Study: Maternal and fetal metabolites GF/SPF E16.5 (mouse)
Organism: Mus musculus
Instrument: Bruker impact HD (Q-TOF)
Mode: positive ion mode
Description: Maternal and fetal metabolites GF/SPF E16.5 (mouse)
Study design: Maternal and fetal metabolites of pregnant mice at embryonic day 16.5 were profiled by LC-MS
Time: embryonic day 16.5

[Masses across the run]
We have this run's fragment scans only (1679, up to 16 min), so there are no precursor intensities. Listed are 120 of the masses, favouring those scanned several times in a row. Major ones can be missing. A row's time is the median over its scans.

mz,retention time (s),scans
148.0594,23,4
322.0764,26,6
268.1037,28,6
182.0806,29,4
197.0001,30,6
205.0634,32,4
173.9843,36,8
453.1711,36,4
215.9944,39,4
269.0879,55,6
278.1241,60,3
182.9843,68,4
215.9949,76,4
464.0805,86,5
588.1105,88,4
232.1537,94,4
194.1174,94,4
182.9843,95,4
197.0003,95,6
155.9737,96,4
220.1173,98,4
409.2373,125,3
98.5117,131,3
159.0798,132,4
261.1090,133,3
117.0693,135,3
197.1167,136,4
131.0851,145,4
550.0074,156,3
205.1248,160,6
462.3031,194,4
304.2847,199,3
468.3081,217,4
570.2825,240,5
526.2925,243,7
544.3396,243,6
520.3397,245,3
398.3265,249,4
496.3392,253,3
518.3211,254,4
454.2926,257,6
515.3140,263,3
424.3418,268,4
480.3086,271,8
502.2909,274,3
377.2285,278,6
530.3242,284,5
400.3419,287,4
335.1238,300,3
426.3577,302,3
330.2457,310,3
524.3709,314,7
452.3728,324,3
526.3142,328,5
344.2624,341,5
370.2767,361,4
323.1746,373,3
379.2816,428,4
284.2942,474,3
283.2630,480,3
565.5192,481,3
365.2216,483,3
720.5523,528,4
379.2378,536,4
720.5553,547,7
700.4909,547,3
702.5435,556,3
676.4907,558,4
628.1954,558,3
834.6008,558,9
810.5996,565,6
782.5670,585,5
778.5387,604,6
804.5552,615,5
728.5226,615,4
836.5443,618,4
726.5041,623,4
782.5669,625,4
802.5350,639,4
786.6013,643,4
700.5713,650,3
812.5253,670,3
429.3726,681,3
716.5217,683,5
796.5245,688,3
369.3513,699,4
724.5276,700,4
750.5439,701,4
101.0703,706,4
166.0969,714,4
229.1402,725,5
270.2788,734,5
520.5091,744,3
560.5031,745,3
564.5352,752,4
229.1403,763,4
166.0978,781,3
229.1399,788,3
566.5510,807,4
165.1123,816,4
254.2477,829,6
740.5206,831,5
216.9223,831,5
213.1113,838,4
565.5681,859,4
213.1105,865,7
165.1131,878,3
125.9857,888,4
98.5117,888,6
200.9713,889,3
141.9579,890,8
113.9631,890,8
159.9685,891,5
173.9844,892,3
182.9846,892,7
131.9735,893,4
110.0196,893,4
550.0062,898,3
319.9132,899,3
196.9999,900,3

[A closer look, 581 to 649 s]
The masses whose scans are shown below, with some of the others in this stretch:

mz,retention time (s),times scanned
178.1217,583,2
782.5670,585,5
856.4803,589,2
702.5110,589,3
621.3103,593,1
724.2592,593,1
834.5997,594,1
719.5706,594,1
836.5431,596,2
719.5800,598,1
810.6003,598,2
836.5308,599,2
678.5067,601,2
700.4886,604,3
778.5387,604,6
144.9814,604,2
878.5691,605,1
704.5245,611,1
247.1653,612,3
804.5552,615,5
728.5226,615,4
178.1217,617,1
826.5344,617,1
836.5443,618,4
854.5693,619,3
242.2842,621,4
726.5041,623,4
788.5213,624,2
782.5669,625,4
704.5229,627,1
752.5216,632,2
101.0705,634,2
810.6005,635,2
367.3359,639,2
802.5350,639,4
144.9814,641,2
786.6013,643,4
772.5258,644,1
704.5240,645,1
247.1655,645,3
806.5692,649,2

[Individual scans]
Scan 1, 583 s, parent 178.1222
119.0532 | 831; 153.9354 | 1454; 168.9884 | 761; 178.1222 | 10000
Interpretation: Best ion formula, uncertain: C11H16NO+.

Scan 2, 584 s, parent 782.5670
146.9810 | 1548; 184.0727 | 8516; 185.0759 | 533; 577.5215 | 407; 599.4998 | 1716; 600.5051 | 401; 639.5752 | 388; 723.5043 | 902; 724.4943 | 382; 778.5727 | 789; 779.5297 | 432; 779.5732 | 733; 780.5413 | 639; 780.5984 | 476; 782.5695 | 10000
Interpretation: Ion C44H81NO8P+, likely [M+H]+ of C44H80NO8P; structure open. Confidence 0.77. Class: Glycerophospholipids.
Peak assignments: m/z 184.0727 C5H15NO4P+ | m/z 599.4998 C39H67O4+ | m/z 782.5695 C44H81NO8P+ (precursor)

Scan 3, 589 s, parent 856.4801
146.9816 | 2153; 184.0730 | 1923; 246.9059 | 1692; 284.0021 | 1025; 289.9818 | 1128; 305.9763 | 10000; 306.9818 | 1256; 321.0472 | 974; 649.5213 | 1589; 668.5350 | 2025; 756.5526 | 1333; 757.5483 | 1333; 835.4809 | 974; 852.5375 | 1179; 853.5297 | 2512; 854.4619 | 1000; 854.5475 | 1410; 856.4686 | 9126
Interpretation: Unknown.

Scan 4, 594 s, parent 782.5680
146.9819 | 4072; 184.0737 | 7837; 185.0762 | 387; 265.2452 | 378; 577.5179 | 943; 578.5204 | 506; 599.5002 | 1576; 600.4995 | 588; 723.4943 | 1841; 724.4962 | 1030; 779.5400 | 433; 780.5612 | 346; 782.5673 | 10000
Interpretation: Ion formula C42H82NNaO8P+; adduct and structure open.

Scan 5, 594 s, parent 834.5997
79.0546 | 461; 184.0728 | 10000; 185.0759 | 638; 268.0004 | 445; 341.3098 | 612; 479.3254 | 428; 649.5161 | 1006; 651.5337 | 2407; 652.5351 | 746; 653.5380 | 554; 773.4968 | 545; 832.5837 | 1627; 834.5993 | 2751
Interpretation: Ion C48H85NO8P+, likely [M+H]+ of C48H84NO8P; structure open. Confidence 0.97.
Peak assignments: m/z 79.0546 C6H7+ | m/z 184.0728 C5H15NO4P+ | m/z 268.0004 C10H7NO6P+ | m/z 479.3254 C28H48O4P+ | m/z 651.5337 C43H71O4+ | m/z 834.5993 C48H85NO8P+ (precursor)

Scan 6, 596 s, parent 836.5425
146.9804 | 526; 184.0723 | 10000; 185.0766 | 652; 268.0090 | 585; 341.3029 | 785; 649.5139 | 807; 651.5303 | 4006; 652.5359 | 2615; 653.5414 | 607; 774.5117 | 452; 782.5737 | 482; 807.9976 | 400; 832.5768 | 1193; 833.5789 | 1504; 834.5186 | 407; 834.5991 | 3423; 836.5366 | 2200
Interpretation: Ion C46H79NO10P+, likely [M+H]+ of C46H78NO10P; structure open.

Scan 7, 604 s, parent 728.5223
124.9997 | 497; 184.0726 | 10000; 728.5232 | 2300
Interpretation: Ion formula C38H76NNaO8P+; adduct and structure open. This ion alone may not settle the call. Confidence 0.93.

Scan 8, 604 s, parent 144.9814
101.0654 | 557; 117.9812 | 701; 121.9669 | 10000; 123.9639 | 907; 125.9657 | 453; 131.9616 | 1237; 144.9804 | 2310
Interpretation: Likely inorganic or metal-containing ion. Confidence 0.80.

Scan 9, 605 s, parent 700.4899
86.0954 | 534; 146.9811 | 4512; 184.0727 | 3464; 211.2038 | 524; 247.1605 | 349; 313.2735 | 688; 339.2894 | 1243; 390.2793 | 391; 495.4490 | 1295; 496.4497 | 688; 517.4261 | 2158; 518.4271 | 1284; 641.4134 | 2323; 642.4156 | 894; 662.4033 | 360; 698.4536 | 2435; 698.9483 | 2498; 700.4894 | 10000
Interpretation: Probably PC 28:0, C36H72NO8P, as [M+Na]+. Confidence 0.72.
Peak assignments: m/z 86.0954 C5H12N+ | m/z 146.9811 C2H5NaO4P+ | m/z 211.2038 C14H27O+ | m/z 313.2735 C19H37O3+ | m/z 496.4497 C34H58NO+ | m/z 641.4134 C33H63NaO8P+ | m/z 700.4894 C36H72NNaO8P+ (precursor)

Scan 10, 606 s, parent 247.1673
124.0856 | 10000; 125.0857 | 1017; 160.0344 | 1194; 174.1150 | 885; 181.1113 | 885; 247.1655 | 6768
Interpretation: Ion formula C12H19N6+; adduct and structure open. This scan alone may not settle the call. Confidence 0.94.
Peak assignments: m/z 124.0856 C6H10N3+ | m/z 247.1655 C12H19N6+ (precursor)

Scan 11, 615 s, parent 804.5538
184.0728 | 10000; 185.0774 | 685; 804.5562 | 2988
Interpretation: Lipid PC 38:7 (C46H78NO8P, [M+H]+); chains and positions are not fixed. Confidence 1.00.
Peak assignments: m/z 184.0728 C5H15NO4P+ | m/z 804.5562 C46H79NO8P+ (precursor)

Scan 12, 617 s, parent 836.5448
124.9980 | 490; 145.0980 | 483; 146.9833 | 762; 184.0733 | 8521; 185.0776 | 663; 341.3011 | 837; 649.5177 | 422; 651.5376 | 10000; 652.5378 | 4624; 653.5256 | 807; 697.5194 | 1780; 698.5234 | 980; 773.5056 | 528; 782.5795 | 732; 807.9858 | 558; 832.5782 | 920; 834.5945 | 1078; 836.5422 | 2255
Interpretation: Ion formula C46H79NO10P+; adduct and structure open.

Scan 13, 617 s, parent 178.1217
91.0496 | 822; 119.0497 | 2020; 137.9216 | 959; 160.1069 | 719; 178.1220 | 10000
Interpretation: Best ion formula, uncertain: C11H16NO+. This scan alone may not settle the call.

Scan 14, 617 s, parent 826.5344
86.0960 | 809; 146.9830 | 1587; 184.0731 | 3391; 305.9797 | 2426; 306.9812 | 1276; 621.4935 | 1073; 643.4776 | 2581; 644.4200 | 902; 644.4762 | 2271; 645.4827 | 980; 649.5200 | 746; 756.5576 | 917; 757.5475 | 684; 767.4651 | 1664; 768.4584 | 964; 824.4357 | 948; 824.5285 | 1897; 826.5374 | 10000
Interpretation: Elutes with scan 11, and the two masses fit one molecule, C46H78NO8P, as [M+H]+ there and [M+Na]+ here. The ion is then C46H78NNaO8P+.

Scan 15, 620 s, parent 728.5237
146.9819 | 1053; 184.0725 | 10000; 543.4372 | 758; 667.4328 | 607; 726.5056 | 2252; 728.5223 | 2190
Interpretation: Ion C40H75NO8P+, likely [M+H]+ of C40H74NO8P; structure open. Confidence 0.89. Class: Glycerophospholipids.
Peak assignments: m/z 184.0725 C5H15NO4P+ | m/z 543.4372 C35H59O4+ | m/z 728.5223 C40H75NO8P+ (precursor)

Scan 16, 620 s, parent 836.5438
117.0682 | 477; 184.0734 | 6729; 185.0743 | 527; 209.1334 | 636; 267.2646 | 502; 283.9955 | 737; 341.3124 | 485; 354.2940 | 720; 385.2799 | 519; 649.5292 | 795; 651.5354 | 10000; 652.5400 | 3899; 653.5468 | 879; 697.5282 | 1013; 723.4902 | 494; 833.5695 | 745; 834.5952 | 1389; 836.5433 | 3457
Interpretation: Ion formula C46H79NO10P+; adduct and structure open. Confidence 0.98.
Peak assignments: m/z 184.0734 C5H15NO4P+ | m/z 649.5292 C40H74O4P+ | m/z 653.5468 C43H73O4+ | m/z 697.5282 C44H74O4P+ | m/z 836.5433 C46H79NO10P+ (precursor)

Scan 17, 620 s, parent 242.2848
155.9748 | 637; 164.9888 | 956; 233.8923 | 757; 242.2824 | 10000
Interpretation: Best ion formula, uncertain: C16H36N+. This scan alone may not settle the call.

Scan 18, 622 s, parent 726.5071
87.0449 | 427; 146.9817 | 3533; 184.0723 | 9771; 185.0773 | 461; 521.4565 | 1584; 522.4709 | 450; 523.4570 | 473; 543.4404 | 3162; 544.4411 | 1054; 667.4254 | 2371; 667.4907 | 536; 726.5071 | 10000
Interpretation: Best ion formula, uncertain: C40H73NO8P+. The call may need more than this one scan. Confidence 0.67.
Peak assignments: m/z 184.0723 C5H15NO4P+ | m/z 543.4404 C35H59O4+ | m/z 726.5071 C40H73NO8P+ (precursor)

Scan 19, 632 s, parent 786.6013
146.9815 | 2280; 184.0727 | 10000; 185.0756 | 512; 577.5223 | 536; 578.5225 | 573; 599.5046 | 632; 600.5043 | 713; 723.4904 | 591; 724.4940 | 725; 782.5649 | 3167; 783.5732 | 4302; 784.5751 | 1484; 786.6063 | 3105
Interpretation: Ion formula C44H85NO8P+; adduct and structure open.

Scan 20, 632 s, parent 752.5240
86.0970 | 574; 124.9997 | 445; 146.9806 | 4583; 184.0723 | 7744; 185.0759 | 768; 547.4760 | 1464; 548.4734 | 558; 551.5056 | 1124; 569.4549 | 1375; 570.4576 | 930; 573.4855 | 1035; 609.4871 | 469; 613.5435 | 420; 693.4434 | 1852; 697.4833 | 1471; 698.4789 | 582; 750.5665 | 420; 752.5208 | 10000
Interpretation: Best ion formula, uncertain: C42H75NO8P+. Confidence 0.50.
Peak assignments: m/z 86.0970 C5H12N+ | m/z 124.9997 C2H6O4P+ | m/z 184.0723 C5H15NO4P+ | m/z 551.5056 C38H65NO+• | m/z 569.4549 C37H61O4+ | m/z 573.4855 C37H65O4+ | m/z 609.4871 C40H65O4+ | m/z 752.5208 C42H75NO8P+ (precursor)

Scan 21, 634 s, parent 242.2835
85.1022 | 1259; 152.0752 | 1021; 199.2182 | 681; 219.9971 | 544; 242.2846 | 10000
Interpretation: Best ion formula, uncertain: C16H36N+.

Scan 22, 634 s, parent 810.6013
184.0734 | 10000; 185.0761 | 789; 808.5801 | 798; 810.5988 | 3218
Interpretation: Ion C46H85NO8P+, likely [M+H]+ of C46H84NO8P; structure open. Confidence 0.90.
Peak assignments: m/z 184.0734 C5H15NO4P+ | m/z 810.5988 C46H85NO8P+ (precursor)

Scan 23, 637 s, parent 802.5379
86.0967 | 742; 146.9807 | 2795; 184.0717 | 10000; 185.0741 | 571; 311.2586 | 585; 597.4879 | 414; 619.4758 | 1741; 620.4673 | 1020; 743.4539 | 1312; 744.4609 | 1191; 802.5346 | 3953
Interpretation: A weak lead: PC 38:8, C46H76NO8P, [M+H]+. Confidence 0.67.
Peak assignments: m/z 86.0967 C5H12N+ | m/z 184.0717 C5H15NO4P+ | m/z 620.4673 C40H62NO4+ | m/z 802.5346 C46H77NO8P+ (precursor)

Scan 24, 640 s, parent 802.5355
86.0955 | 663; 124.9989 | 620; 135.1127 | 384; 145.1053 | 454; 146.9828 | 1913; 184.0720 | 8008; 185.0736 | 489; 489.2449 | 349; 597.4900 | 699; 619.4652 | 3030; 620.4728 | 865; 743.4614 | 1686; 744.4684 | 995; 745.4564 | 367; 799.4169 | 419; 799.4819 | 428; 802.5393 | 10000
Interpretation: Probably PC 38:8, C46H76NO8P, as [M+H]+. Confidence 0.74.
Peak assignments: m/z 86.0955 C5H12N+ | m/z 124.9989 C2H6O4P+ | m/z 146.9828 C4H4O4P+ | m/z 184.0720 C5H15NO4P+ | m/z 619.4652 C34H68O7P+ | m/z 743.4614 C43H68O8P+ | m/z 744.4684 C43H69O8P+• | m/z 802.5393 C46H77NO8P+ (precursor)

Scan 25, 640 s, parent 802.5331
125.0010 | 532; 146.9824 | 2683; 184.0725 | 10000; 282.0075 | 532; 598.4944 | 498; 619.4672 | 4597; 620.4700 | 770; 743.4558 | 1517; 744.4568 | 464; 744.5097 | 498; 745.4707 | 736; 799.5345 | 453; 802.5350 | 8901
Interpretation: Best ion formula, uncertain: C44H78NNaO8P+. Confidence 0.58.

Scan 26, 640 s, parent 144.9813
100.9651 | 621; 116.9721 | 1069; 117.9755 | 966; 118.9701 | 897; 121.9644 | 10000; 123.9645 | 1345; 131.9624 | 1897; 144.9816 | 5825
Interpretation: Likely inorganic or metal-containing ion. Confidence 0.80.

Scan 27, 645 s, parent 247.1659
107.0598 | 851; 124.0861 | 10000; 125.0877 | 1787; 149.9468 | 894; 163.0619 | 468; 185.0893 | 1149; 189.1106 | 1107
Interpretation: Possibly a dimer of the ion at 124.0861. Fragments with one fitting formula: 124.0861 C6H10N3+.

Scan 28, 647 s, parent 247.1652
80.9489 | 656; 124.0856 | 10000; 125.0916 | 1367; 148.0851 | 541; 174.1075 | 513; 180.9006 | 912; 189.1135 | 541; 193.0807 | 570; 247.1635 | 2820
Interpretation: Best ion formula, uncertain: C12H19N6+. This scan alone may not settle the call. Confidence 0.61.
Peak assignments: m/z 124.0856 C6H10N3+ | m/z 189.1135 C10H13N4+ | m/z 247.1635 C12H19N6+ (precursor)

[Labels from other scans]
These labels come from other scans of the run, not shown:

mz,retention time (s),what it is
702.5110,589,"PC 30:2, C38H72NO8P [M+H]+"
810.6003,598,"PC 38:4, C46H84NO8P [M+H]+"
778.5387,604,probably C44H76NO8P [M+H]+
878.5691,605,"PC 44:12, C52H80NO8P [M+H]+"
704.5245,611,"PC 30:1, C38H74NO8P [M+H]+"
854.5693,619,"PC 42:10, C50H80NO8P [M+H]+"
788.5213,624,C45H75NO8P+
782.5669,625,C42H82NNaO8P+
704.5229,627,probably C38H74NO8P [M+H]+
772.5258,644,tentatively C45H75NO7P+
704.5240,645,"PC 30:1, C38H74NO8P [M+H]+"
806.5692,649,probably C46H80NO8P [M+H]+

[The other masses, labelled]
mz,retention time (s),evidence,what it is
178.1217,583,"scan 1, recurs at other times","tentatively C11H16NO+ (perhaps background, or a peak's tail)"
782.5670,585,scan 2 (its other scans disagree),probably C44H80NO8P [M+H]+
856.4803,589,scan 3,unknown
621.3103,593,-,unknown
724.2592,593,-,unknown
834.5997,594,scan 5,probably C48H84NO8P [M+H]+
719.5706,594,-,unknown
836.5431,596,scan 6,probably C46H78NO10P [M+H]+
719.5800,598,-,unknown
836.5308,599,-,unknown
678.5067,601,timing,probably [M+H]+ of the molecule that gives 700.4886 (likely PC 28:0)
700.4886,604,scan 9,"likely PC 28:0, C36H72NO8P [M+Na]+"
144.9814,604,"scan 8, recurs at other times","probably an inorganic or metal-containing ion (perhaps background, or a peak's tail)"
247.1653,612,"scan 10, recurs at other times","probably C12H19N6+ (perhaps background, or a peak's tail)"
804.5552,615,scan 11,"PC 38:7, C46H78NO8P [M+H]+"
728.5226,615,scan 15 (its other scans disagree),probably C40H74NO8P [M+H]+
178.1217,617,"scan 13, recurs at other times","tentatively C11H16NO+ (perhaps background, or a peak's tail)"
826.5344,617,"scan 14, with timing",probably [M+Na]+ of the molecule that gives 804.5552 (PC 38:7)
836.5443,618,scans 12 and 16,probably C46H79NO10P+
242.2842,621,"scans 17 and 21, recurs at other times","tentatively C16H36N+ (perhaps background, or a peak's tail)"
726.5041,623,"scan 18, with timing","tentatively C40H73NO8P+, though it may just be [M+Na]+ of the molecule that gives 704.5229 (C38H74NO8P)"
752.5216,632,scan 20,tentatively C42H75NO8P+
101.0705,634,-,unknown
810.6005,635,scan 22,probably C46H84NO8P [M+H]+
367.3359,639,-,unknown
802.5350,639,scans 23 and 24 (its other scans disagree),"likely PC 38:8, C46H76NO8P [M+H]+"
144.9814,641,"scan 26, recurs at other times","probably an inorganic or metal-containing ion (perhaps background, or a peak's tail)"
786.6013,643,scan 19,probably C44H85NO8P+
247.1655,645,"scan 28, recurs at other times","tentatively C12H19N6+ (perhaps background, or a peak's tail)"

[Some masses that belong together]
- At 604 s, 2 masses probably come from one molecule, likely PC 28:0 (C36H72NO8P): 700.4886 [M+Na]+ and 678.5067 [M+H]+.
- At 615 s, 2 masses probably come from one molecule, PC 38:7 (C46H78NO8P): 804.5552 [M+H]+ and 826.5344 [M+Na]+.